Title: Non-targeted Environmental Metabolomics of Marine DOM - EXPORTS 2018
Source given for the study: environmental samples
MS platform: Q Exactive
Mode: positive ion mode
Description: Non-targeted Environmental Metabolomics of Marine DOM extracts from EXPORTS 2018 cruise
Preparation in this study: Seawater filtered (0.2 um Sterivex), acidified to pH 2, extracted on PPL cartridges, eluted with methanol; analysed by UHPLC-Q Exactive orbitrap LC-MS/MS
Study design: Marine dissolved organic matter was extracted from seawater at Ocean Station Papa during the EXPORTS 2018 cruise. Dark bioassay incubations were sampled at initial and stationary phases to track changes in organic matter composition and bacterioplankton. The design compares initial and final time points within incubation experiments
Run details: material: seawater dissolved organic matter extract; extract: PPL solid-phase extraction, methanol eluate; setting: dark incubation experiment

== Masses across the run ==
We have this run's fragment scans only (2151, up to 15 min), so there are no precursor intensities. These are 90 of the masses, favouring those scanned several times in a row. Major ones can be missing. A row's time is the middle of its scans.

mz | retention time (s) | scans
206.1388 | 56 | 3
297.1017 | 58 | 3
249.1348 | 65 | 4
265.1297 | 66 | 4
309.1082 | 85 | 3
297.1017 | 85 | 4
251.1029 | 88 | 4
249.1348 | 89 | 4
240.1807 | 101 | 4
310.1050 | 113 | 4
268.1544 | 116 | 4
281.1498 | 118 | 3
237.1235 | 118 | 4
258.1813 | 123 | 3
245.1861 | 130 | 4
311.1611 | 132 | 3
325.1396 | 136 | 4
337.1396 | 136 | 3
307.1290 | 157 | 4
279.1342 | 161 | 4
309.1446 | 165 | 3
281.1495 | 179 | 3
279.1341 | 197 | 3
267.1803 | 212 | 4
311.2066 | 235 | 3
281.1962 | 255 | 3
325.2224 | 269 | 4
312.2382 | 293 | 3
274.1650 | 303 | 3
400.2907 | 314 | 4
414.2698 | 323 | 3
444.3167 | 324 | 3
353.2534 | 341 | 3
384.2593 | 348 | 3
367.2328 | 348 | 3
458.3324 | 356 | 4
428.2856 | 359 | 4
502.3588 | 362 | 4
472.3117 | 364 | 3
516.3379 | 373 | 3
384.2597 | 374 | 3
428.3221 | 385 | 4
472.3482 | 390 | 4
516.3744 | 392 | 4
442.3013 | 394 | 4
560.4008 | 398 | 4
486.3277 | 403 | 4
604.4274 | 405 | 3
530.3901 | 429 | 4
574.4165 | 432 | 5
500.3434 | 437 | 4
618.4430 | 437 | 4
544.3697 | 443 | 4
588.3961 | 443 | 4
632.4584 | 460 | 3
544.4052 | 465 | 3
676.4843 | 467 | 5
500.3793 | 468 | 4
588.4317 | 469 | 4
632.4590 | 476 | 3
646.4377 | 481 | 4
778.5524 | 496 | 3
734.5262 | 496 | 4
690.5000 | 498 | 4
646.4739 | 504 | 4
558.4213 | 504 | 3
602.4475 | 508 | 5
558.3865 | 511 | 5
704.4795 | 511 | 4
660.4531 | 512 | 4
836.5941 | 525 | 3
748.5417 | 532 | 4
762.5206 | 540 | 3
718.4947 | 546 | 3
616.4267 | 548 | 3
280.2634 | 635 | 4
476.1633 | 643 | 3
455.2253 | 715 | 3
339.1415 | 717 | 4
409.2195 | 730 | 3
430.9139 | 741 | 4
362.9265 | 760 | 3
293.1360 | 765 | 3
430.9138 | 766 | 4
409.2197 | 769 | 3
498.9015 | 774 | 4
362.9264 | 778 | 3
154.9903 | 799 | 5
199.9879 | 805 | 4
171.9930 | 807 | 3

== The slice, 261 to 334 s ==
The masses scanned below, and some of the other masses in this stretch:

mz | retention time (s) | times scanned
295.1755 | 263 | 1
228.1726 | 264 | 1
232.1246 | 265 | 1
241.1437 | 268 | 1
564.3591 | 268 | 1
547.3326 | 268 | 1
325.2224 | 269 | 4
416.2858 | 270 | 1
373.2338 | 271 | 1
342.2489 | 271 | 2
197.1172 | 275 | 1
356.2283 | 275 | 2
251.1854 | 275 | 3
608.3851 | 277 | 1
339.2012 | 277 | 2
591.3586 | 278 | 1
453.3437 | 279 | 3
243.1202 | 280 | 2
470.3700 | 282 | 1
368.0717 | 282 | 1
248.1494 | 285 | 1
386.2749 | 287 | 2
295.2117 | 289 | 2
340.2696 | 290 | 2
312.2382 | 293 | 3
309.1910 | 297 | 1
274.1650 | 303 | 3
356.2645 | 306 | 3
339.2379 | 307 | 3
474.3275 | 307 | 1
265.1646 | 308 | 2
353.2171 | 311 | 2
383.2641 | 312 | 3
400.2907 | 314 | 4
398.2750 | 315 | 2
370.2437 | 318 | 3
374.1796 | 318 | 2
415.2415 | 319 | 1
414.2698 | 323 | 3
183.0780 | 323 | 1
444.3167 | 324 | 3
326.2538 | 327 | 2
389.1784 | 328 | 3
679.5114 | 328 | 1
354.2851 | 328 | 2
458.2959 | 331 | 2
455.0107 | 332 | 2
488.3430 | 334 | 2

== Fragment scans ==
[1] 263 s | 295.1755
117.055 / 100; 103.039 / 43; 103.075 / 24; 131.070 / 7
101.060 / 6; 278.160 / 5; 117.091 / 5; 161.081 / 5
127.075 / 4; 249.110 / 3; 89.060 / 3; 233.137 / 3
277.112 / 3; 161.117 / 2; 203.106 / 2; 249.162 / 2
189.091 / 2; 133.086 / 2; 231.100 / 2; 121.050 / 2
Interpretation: Ion C13H27O7+, likely [M+H]+ of C13H26O7; structure open.
Peak formulas, by exact mass: 161.081 C7H13O4+; 131.070 C6H11O3+; 127.075 C7H11O2+; 117.091 C6H13O2+; 117.055 C5H9O3+; 103.075 C5H11O2+; 103.039 C4H7O3+; 101.060 C5H9O2+

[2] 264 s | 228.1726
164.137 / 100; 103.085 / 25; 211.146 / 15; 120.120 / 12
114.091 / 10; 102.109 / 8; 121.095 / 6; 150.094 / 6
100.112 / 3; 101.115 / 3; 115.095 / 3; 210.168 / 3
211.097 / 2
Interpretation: Mass differences fit NH3 to 211.146. Fragments with one fitting formula: 114.091 C6H12NO+.

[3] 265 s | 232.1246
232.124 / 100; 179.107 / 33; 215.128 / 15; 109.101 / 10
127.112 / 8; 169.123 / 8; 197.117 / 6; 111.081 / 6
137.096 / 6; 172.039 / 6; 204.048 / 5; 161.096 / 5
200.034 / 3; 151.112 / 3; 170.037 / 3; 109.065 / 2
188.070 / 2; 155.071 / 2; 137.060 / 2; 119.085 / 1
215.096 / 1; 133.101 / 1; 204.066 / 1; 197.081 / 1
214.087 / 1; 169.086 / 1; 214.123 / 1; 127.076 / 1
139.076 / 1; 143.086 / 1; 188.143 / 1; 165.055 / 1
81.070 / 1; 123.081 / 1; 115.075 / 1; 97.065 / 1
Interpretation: Fragments with one fitting formula: 169.123 C10H17O2+.

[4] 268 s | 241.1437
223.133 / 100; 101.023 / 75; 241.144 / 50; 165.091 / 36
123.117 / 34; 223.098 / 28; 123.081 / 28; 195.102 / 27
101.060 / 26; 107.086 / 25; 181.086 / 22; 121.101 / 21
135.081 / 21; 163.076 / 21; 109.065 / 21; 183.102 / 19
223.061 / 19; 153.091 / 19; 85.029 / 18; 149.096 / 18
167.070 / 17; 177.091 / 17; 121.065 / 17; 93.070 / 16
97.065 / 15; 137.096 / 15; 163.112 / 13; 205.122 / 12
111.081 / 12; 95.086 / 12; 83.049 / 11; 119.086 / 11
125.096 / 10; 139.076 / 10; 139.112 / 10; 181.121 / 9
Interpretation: Ion C13H21O4+, likely [M+H]+ of C13H20O4; structure open.
Peak formulas, by exact mass: 241.144 C13H21O4+ (precursor); 223.133 C13H19O3+; 205.122 C13H17O2+; 195.102 C11H15O3+; 183.102 C10H15O3+; 181.086 C10H13O3+; 177.091 C11H13O2+; 167.070 C9H11O3+; 165.091 C10H13O2+; 163.112 C11H15O+; 163.076 C10H11O2+; 153.091 C9H13O2+; 149.096 C10H13O+; 139.112 C9H15O+; 139.076 C8H11O2+; 137.096 C9H13O+; 135.081 C9H11O+; 125.096 C8H13O+; 123.117 C9H15+; 123.081 C8H11O+; 121.101 C9H13+; 121.065 C8H9O+; 119.086 C9H11+; 111.081 C7H11O+; 109.065 C7H9O+; 107.086 C8H11+; 101.060 C5H9O2+; 101.023 C4H5O3+; 97.065 C6H9O+; 95.086 C7H11+; 93.070 C7H9+; 85.029 C4H5O2+; 83.049 C5H7O+

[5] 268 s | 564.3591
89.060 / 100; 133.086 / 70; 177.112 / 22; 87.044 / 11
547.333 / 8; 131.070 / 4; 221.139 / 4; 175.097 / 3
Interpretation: [M+NH4]+, C24H50O13, O(CCOCCOCCOCCOCCO)CCOCCOCCOCCOCCOCCOCCO, dodecaethylene glycol [level 2] Stereochemistry is not determined. Class: Organooxygen compounds.
Peak formulas, by exact mass: 547.333 C24H51O13+; 221.139 C10H21O5+ (*CCOCCOCCOCCOCCO); 177.112 C8H17O4+ (*CCOCCOCCOCCO); 175.097 C8H15O4+; 133.086 C6H13O3+ (*CCOCCOCCO); 131.070 C6H11O3+; 89.060 C4H9O2+ (*CCOCCO); 87.044 C4H7O2+

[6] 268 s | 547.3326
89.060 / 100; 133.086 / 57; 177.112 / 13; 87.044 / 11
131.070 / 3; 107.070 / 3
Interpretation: Elutes with scan 5, and together they fit one molecule, C24H50O13, as [M+NH4]+ there and [M+H]+ here. [M+H]+ of C24H50O13, probably dodecaethylene glycol, OCCOCCOCCOCCOCCOCCOCCOCCOCCOCCOCCOCCO. Likely class: Organooxygen compounds.
Peak formulas, by exact mass: 177.112 C8H17O4+ (*CCOCCOCCOCCO); 133.086 C6H13O3+ (*CCOCCOCCO); 89.060 C4H9O2+ (*CCOCCO); 87.044 C4H7O2+
Structure candidates for C24H50O13 [M+H]+, most likely first: dodecaethylene glycol, OCCOCCOCCOCCOCCOCCOCCOCCOCCOCCOCCOCCO, p=84%; other, p=16%

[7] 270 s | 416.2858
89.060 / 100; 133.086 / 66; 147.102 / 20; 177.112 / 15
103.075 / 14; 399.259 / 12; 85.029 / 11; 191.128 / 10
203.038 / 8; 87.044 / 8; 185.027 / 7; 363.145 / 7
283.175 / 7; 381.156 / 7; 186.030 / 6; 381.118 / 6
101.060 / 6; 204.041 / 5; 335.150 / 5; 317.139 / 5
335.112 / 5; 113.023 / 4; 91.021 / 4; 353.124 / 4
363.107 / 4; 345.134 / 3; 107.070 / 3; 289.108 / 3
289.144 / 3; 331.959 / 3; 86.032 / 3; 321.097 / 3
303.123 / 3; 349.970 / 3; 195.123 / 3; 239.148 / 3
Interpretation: Ion C18H42NO9+, likely [M+NH4]+ of C18H38O9; structure open. Likely class: Organooxygen compounds.
Peak formulas, by exact mass: 399.259 C18H39O9+; 283.175 C12H27O7+; 191.128 C9H19O4+; 177.112 C8H17O4+; 147.102 C7H15O3+; 133.086 C6H13O3+; 113.023 C5H5O3+; 103.075 C5H11O2+; 101.060 C5H9O2+; 89.060 C4H9O2+; 87.044 C4H7O2+; 85.029 C4H5O2+

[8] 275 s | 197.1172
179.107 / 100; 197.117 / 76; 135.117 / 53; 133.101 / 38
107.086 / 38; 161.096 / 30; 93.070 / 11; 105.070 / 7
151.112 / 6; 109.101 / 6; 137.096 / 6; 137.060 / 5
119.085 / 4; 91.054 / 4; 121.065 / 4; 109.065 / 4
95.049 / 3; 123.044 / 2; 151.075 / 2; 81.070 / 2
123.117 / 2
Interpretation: [M+H]+, C11H16O3, CC1(C)CC(O)CC2(C)OC(=O)C=C12, Loliolide [level 2] Stereochemistry is not determined. Belongs to Organoheterocyclic compounds / Benzofurans.
Peak formulas, by exact mass: 197.117 C11H17O3+ (precursor); 179.107 C11H15O2+; 161.096 C11H13O+; 151.112 C10H15O+; 151.075 C9H11O2+; 137.096 C9H13O+; 137.060 C8H9O2+; 135.117 C10H15+; 133.101 C10H13+; 123.117 C9H15+; 123.044 C7H7O2+; 121.065 C8H9O+; 119.085 C9H11+; 109.101 C8H13+; 109.065 C7H9O+; 107.086 C8H11+; 105.070 C8H9+; 95.049 C6H7O+; 93.070 C7H9+; 91.054 C7H7+; 81.070 C6H9+

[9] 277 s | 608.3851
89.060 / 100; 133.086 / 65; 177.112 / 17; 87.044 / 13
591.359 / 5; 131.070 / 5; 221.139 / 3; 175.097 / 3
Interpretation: Formula C26H54O14, ion [M+NH4]+. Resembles HO-PEG13-OH (OCCOCCOCCOCCOCCOCCOCCOCCOCCOCCOCCOCCOCCO) but not peak for peak; possibly an isomer.
Peak formulas, by exact mass: 221.139 C10H21O5+; 177.112 C8H17O4+; 133.086 C6H13O3+; 89.060 C4H9O2+; 87.044 C4H7O2+

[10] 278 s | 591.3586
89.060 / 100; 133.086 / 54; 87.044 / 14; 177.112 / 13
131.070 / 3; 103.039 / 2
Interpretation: Appears at about the same time as scan 9, and together they fit one molecule, C26H54O14, as [M+NH4]+ there and [M+H]+ here. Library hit: HO-PEG13-OH; C26H54O14; [M+H]+; OCCOCCOCCOCCOCCOCCOCCOCCOCCOCCOCCOCCOCCO. No standard was run, so an isomer is possible.
Peak formulas, by exact mass: 177.112 C8H17O4+ (*CCOCCOCCOCCO); 133.086 C6H13O3+ (*CCOCCOCCO); 131.070 C6H11O3+; 89.060 C4H9O2+ (*CCOCCO); 87.044 C4H7O2+

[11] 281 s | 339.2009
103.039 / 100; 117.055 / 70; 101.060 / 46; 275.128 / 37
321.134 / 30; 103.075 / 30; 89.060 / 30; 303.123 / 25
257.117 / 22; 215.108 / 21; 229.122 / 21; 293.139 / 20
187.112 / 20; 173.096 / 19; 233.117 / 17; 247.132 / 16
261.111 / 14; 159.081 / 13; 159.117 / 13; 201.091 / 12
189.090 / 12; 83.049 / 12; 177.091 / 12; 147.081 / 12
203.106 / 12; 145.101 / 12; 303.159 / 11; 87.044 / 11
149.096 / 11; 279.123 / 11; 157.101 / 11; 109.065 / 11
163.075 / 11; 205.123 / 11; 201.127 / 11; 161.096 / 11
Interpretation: Best ion formula, uncertain: C15H31O8+. Another ion of the same compound would help confirm this.
Peak formulas, by exact mass: 205.123 C13H17O2+; 177.091 C11H13O2+; 173.096 C12H13O+; 163.075 C10H11O2+; 161.096 C11H13O+; 159.117 C12H15+; 159.081 C11H11O+; 157.101 C12H13+; 149.096 C10H13O+; 147.081 C10H11O+; 145.101 C11H13+; 117.055 C5H9O3+; 109.065 C7H9O+; 103.075 C5H11O2+; 103.039 C4H7O3+; 101.060 C5H9O2+; 89.060 C4H9O2+; 87.044 C4H7O2+; 83.049 C5H7O+

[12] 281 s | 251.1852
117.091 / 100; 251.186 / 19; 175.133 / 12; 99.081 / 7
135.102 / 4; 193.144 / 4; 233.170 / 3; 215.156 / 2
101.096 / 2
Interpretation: Ion C12H27O5+, likely [M+H]+ of C12H26O5; structure open. Likely class: Organooxygen compounds.
Peak formulas, by exact mass: 251.186 C12H27O5+ (precursor); 175.133 C9H19O3+; 135.102 C6H15O3+; 117.091 C6H13O2+; 99.081 C6H11O+
Structure candidates for C12H26O5 [M+H]+, most likely first: CC(O)COCC(C)OC(C)COCC(C)O, p=29%; Tetrapropylene glycol, CC(O)COC(C)COC(C)COC(C)CO, p=18%; CC(O)COC(C)COCC(C)OCC(C)O, p=17%; 1-[2-[2-(2-hydroxypropoxy)propoxy]propoxy]propan-2-ol, CC(O)COCC(C)OCC(C)OCC(C)O, p=9%; 3-[3-[3-(3-hydroxypropoxy)propoxy]propoxy]propan-1-ol, OCCCOCCCOCCCOCCCO, p=9%; other, p=18%

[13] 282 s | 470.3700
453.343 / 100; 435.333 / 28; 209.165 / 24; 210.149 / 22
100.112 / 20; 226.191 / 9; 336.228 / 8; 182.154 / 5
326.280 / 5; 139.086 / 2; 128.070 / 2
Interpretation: [M+NH4]+ of C24H44N4O4; best candidate, uncertain: O=C1CCCCC(=O)NCCCCCCNC(=O)CCCCC(=O)NCCCCCCN1. Likely class: Lactams.
Peak formulas, by exact mass: 453.343 C24H45N4O4+; 435.333 C24H43N4O3+; 326.280 C18H36N3O2+; 226.191 C12H24N3O+; 210.149 C12H20NO2+; 209.165 C12H21N2O+; 182.154 C11H20NO+; 100.112 C6H14N+
Structure candidates for C24H44N4O4 [M+NH4]+, most likely first: O=C1CCCCC(=O)NCCCCCCNC(=O)CCCCC(=O)NCCCCCCN1, p=68%; other, p=32%

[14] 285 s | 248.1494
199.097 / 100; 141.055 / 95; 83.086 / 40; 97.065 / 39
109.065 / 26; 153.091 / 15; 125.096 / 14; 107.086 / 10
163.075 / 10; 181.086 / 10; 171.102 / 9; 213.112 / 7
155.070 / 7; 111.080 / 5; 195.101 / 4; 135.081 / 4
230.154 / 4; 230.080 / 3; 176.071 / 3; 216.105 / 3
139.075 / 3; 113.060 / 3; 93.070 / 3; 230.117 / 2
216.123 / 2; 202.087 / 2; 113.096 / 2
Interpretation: Ion C11H22NO5+, likely [M+NH4]+ of C11H18O5; structure open.
Peak formulas, by exact mass: 213.112 C11H17O4+; 199.097 C10H15O4+; 195.101 C11H15O3+; 181.086 C10H13O3+; 171.102 C9H15O3+; 163.075 C10H11O2+; 155.070 C8H11O3+; 153.091 C9H13O2+; 125.096 C8H13O+; 111.080 C7H11O+; 109.065 C7H9O+; 107.086 C8H11+; 97.065 C6H9O+; 83.086 C6H11+

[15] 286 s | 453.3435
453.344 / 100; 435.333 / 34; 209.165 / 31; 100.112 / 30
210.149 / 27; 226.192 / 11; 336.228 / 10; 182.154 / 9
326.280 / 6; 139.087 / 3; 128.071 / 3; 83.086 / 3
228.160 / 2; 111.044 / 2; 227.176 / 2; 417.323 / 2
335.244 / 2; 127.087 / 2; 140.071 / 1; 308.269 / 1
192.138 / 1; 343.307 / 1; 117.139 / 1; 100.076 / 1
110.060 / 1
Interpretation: Appears at about the same time as scan 13, and together they fit one molecule, C24H44N4O4, as [M+NH4]+ there and [M+H]+ here. The ion is then C24H45N4O4+.
Peak formulas, by exact mass: 453.344 C24H45N4O4+ (precursor); 435.333 C24H43N4O3+; 417.323 C24H41N4O2+; 336.228 C18H30N3O3+; 335.244 C18H31N4O2+; 326.280 C18H36N3O2+; 228.160 C12H22NO3+; 227.176 C12H23N2O2+; 226.192 C12H24N3O+; 210.149 C12H20NO2+; 209.165 C12H21N2O+; 182.154 C11H20NO+; 140.071 C7H10NO2+; 139.087 C7H11N2O+; 128.071 C6H10NO2+; 127.087 C6H11N2O+; 111.044 C6H7O2+; 100.112 C6H14N+; 83.086 C6H11+

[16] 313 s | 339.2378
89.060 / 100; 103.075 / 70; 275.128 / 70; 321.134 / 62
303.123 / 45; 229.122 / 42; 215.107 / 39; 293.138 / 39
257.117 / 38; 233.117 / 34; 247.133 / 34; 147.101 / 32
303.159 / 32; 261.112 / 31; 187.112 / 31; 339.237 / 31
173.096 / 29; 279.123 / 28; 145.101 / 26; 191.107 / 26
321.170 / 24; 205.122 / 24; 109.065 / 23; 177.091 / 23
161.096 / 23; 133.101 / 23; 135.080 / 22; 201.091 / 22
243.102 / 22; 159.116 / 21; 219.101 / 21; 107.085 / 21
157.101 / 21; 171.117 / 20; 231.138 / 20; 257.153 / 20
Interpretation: Composition C16H35O7+; not identified further. This scan alone may not settle the call.

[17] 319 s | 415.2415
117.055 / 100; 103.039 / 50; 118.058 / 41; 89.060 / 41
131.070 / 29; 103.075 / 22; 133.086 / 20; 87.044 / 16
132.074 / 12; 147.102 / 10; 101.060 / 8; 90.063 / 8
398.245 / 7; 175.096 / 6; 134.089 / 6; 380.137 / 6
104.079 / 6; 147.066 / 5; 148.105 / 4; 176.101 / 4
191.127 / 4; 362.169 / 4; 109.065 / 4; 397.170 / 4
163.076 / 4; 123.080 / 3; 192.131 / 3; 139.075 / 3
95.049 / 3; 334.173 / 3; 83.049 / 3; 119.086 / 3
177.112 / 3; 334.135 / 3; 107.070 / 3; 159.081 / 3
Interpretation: Fragments with one fitting formula: 147.102 C7H15O3+, 133.086 C6H13O3+, 131.070 C6H11O3+, 117.055 C5H9O3+, 103.075 C5H11O2+, 103.039 C4H7O3+, 101.060 C5H9O2+, 89.060 C4H9O2+, 87.044 C4H7O2+. Often a marker: 133.086 (polyethylene glycol unit), 89.060 (polyethylene glycol unit); isomers are possible.

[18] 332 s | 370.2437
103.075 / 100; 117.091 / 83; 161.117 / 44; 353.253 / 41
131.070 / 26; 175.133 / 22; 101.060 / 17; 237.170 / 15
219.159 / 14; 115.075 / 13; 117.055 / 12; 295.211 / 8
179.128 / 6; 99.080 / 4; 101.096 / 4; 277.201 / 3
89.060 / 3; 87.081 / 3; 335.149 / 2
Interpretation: Best ion formula, uncertain: C16H36NO8+.
Peak formulas, by exact mass: 295.211 C14H31O6+; 237.170 C11H25O5+; 219.159 C11H23O4+; 179.128 C8H19O4+; 175.133 C9H19O3+; 161.117 C8H17O3+; 131.070 C6H11O3+; 117.091 C6H13O2+; 117.055 C5H9O3+; 115.075 C6H11O2+; 103.075 C5H11O2+; 101.060 C5H9O2+

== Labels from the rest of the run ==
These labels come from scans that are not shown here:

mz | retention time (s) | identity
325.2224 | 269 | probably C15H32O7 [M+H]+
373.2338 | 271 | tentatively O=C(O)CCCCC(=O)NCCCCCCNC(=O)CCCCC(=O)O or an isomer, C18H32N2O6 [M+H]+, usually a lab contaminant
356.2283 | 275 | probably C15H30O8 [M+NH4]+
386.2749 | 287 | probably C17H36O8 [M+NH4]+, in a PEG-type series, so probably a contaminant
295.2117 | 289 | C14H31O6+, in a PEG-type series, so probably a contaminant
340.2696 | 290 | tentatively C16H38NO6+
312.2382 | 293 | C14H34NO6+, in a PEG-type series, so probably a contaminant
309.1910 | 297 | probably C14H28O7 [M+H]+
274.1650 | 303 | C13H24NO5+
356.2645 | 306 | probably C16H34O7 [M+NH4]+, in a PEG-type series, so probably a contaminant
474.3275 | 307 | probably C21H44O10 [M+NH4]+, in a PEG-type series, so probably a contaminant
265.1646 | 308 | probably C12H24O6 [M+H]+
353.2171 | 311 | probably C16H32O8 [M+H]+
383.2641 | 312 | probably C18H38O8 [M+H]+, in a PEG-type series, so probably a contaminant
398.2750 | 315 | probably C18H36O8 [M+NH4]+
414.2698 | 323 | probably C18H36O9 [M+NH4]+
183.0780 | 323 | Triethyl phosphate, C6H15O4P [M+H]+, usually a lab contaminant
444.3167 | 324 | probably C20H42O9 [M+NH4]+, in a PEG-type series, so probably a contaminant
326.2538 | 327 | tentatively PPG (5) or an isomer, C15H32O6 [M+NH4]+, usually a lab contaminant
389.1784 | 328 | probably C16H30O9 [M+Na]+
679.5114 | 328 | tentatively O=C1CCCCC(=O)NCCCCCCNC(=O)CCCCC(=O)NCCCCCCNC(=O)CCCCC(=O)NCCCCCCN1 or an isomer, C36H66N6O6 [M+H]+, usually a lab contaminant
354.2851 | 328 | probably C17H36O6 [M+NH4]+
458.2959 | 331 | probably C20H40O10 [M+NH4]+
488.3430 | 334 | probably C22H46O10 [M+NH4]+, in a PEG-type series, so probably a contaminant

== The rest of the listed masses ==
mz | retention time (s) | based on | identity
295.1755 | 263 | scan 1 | probably C13H26O7 [M+H]+
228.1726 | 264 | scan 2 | unknown
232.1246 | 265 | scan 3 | unknown
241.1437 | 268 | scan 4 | probably C13H20O4 [M+H]+
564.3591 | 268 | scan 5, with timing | probably [M+NH4]+ of the molecule that gives 547.3326 (likely dodecaethylene glycol), usually a lab contaminant
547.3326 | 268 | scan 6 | likely dodecaethylene glycol, C24H50O13 [M+H]+, usually a lab contaminant
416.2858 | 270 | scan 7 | probably C18H38O9 [M+NH4]+
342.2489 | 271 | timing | probably [M+NH4]+ of the molecule that gives 325.2224 (C15H32O7)
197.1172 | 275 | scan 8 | putatively Loliolide, C11H16O3 [M+H]+
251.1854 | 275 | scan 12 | probably C12H26O5 [M+H]+, in a PEG-type series, so probably a contaminant
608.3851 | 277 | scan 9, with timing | probably [M+NH4]+ of the molecule that gives 591.3586 (putatively HO-PEG13-OH), usually a lab contaminant
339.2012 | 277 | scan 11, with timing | probably [M+H]+ of the molecule that gives 356.2283 (C15H30O8)
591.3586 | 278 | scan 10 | putatively HO-PEG13-OH, C26H54O14 [M+H]+, usually a lab contaminant
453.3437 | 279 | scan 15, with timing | probably [M+H]+ of the molecule that gives 470.3700 (tentatively O=C1CCCCC(=O)NCCCCCCNC(=O)CCCCC(=O)NCCCCCCN1), usually a lab contaminant
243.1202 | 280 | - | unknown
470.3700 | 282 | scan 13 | tentatively O=C1CCCCC(=O)NCCCCCCNC(=O)CCCCC(=O)NCCCCCCN1, C24H44N4O4 [M+NH4]+, usually a lab contaminant
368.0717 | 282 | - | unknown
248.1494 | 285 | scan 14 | probably C11H18O5 [M+NH4]+
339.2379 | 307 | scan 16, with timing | probably [M+H]+ of the molecule that gives 356.2645 (C16H34O7), in a PEG-type series, so probably a contaminant
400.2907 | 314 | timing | probably [M+NH4]+ of the molecule that gives 383.2641 (C18H38O8), in a PEG-type series, so probably a contaminant
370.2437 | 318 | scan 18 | tentatively C16H36NO8+
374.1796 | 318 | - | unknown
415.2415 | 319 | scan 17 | unknown
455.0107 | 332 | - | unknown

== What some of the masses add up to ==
- At 268 s, 2 masses probably come from one molecule, likely dodecaethylene glycol (C24H50O13), usually a lab contaminant: 547.3326 [M+H]+ and 564.3591 [M+NH4]+.
- At 269 s, 2 masses probably come from one molecule, C15H32O7: 325.2224 [M+H]+ and 342.2489 [M+NH4]+.
- At 275 s, 2 masses probably come from one molecule, C15H30O8: 356.2283 [M+NH4]+ and 339.2012 [M+H]+.
- At 278 s, 2 masses probably come from one molecule, putatively HO-PEG13-OH (C26H54O14), usually a lab contaminant: 591.3586 [M+H]+ and 608.3851 [M+NH4]+.
- At 282 s, 2 masses probably come from one molecule, tentatively O=C1CCCCC(=O)NCCCCCCNC(=O)CCCCC(=O)NCCCCCCN1 (C24H44N4O4), usually a lab contaminant: 470.3700 [M+NH4]+ and 453.3437 [M+H]+.
- At 306 s, 2 masses probably come from one molecule, C16H34O7, in a PEG-type series, so probably a contaminant: 356.2645 [M+NH4]+ and 339.2379 [M+H]+.
- At 312 s, 2 masses probably come from one molecule, C18H38O8, in a PEG-type series, so probably a contaminant: 383.2641 [M+H]+ and 400.2907 [M+NH4]+.